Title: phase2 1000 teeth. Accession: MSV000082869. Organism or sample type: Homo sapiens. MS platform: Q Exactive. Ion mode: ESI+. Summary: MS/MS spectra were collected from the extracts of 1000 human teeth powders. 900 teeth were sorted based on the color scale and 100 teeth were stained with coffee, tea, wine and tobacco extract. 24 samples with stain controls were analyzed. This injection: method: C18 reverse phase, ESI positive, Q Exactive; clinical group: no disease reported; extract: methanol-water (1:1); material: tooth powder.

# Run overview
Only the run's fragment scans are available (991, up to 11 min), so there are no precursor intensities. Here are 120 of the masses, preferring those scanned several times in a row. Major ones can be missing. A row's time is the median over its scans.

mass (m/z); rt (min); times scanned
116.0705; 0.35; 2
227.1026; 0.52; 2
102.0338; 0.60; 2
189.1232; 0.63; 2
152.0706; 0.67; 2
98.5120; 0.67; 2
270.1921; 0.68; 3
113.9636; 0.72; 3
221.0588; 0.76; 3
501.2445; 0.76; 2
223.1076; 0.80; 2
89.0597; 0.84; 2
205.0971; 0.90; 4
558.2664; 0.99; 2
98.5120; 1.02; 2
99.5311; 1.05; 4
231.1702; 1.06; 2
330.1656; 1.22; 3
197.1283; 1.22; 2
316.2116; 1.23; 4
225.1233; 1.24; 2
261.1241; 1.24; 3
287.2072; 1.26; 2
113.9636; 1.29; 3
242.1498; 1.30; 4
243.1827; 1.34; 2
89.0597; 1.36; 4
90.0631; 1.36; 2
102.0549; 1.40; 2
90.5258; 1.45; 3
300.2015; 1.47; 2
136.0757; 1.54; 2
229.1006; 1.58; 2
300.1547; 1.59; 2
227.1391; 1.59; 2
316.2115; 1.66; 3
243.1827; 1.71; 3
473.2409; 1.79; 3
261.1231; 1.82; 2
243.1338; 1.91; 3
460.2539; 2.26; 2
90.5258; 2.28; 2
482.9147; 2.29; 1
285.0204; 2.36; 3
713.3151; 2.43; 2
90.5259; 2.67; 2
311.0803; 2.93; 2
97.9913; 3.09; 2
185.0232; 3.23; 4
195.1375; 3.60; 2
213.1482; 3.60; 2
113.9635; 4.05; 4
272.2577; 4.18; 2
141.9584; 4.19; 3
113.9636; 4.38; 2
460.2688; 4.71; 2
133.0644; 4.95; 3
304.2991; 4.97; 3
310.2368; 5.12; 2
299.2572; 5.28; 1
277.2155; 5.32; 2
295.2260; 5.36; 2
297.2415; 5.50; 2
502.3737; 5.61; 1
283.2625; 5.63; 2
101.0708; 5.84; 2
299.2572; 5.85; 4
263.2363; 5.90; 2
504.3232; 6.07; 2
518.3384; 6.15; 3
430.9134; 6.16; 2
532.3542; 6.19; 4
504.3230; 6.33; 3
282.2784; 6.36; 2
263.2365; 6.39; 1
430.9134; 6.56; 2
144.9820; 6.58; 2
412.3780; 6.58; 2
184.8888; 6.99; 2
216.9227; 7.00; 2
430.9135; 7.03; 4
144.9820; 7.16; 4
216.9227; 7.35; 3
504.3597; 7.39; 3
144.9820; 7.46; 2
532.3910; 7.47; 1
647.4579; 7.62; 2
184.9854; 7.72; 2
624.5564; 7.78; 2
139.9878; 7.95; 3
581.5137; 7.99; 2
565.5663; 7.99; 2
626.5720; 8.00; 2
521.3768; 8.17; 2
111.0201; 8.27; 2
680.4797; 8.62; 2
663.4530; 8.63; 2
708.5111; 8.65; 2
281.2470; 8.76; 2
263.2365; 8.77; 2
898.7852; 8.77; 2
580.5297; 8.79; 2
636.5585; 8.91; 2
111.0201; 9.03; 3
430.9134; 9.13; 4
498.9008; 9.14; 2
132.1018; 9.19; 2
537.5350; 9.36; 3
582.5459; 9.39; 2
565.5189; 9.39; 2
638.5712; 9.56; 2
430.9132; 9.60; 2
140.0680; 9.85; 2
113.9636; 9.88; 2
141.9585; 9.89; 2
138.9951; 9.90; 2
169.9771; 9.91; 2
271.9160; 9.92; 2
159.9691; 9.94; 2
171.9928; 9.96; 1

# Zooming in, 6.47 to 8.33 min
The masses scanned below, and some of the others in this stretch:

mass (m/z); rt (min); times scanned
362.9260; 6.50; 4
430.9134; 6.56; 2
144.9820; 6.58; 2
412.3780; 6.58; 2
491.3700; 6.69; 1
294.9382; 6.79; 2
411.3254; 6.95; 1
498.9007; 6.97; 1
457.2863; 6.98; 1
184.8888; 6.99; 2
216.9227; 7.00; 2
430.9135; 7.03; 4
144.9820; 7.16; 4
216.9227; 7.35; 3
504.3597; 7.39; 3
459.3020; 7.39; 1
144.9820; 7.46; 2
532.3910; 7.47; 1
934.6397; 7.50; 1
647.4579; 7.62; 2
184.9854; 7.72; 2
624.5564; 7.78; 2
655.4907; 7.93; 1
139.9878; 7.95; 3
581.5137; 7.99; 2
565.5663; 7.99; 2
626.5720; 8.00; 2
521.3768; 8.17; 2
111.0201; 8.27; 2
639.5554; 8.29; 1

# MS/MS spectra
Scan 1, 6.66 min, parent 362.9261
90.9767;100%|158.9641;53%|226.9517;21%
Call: Likely salt cluster ion.

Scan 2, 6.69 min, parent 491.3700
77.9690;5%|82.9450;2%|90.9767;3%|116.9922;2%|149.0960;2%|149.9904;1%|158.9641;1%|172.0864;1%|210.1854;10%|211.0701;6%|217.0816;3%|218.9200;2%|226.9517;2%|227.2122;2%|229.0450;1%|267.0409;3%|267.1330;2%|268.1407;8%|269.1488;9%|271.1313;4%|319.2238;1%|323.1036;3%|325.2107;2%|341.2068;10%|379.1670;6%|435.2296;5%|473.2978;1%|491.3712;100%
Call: Best ion formula, uncertain: C28H52NaO5+. This scan alone may not settle the call.

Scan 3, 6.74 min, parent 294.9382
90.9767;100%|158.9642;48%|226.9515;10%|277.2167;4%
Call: Likely salt cluster ion.

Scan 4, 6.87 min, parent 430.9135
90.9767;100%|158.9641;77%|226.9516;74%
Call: Likely salt cluster ion.

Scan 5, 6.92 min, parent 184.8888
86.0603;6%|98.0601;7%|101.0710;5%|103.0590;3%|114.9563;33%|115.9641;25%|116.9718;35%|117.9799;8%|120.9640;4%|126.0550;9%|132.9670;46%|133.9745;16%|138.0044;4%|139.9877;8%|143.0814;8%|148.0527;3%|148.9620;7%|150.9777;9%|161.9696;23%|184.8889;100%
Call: Likely inorganic or metal-containing ion.

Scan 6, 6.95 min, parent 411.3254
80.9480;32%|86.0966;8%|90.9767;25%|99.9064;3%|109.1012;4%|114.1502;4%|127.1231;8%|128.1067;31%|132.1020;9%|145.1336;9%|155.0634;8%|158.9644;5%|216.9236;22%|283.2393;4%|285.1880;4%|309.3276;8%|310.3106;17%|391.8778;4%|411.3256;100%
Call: Low-mass fragments fit 145.1336 C7H17N2O+, 132.1020 C6H14NO2+, 127.1231 C7H15N2+, 109.1012 C8H13+, 86.0966 C5H12N+. Often a marker: 86.0966 (leucine or isoleucine immonium); isomers are possible. No confident formula. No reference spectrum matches.

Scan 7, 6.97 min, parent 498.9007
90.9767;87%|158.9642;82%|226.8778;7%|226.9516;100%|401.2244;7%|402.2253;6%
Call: Likely salt cluster ion.

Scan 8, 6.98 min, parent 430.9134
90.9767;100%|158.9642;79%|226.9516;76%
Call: Likely salt cluster ion.

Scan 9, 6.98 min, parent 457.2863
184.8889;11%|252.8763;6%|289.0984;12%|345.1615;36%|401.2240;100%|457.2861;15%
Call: C28H42O3P+; most likely C28H41O3P as [M+H]+. No structure assigned.
Possible structures for C28H41O3P [M+H]+ (probability):
  CC(C)(C)c1cc(C(C)(C)C)c2op(O)oc3c(C(C)(C)C)cc(C(C)(C)C)cc3c2c1 (27%)
  other (73%)
Annotated peaks:
  289.0984: C16H18O3P+ (loss of C12H24)
  345.1615: C20H26O3P+ (loss of C8H16)
  401.2240: C24H34O3P+ (loss of C4H8)
  457.2861: C28H42O3P+ (precursor)

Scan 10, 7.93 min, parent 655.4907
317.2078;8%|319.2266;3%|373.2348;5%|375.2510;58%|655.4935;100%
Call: Best ion formula, uncertain: C39H68NaO6+.
Annotated peaks:
  317.2078: C18H30NaO3+
  319.2266: C20H31O3+
  373.2348: C21H34NaO4+
  375.2510: C21H36NaO4+
  655.4935: C39H68NaO6+ (precursor)

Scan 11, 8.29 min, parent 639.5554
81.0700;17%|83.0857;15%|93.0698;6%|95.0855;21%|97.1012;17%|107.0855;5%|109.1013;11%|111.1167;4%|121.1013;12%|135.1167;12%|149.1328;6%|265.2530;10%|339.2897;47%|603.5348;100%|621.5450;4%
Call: Best ion formula, uncertain: C39H75O6+.
Annotated peaks:
  81.0700: C6H9+
  83.0857: C6H11+
  93.0698: C7H9+
  95.0855: C7H11+
  97.1012: C7H13+
  107.0855: C8H11+
  109.1013: C8H13+
  111.1167: C8H15+
  121.1013: C9H13+
  135.1167: C10H15+
  149.1328: C11H17+
  265.2530: C18H33O+
  339.2897: C21H39O3+
  603.5348: C39H71O4+ (loss of 2 H2O)
  621.5450: C39H73O5+ (loss of H2O)

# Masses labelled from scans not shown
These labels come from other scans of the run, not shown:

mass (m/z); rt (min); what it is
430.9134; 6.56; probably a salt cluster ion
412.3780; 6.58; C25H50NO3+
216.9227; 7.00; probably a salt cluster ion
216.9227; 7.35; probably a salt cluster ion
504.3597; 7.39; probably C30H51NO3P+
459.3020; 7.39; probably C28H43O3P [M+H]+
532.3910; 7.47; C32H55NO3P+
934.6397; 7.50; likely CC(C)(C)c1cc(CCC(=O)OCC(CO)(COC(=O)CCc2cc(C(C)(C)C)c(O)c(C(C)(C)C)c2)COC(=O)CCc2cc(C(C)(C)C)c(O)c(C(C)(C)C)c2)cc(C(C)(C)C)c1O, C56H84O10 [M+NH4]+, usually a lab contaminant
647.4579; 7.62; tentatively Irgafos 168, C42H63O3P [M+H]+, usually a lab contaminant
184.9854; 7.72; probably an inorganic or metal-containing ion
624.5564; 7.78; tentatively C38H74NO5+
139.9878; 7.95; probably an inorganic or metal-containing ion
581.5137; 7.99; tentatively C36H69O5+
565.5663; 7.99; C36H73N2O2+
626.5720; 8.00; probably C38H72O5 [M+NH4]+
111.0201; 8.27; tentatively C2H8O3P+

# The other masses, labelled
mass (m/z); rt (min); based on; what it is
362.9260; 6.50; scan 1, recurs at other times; probably a salt cluster ion (perhaps background, or a peak's tail)
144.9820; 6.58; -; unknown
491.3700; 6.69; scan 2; tentatively C28H52NaO5+
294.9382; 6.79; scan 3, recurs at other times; probably a salt cluster ion (perhaps background, or a peak's tail)
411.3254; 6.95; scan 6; unknown
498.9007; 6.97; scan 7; probably a salt cluster ion
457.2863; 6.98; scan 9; probably C28H41O3P [M+H]+
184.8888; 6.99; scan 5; probably an inorganic or metal-containing ion
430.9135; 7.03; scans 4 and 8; probably a salt cluster ion
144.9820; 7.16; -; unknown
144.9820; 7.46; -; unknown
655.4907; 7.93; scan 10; tentatively C39H68NaO6+
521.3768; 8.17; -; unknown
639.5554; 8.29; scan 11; tentatively C39H75O6+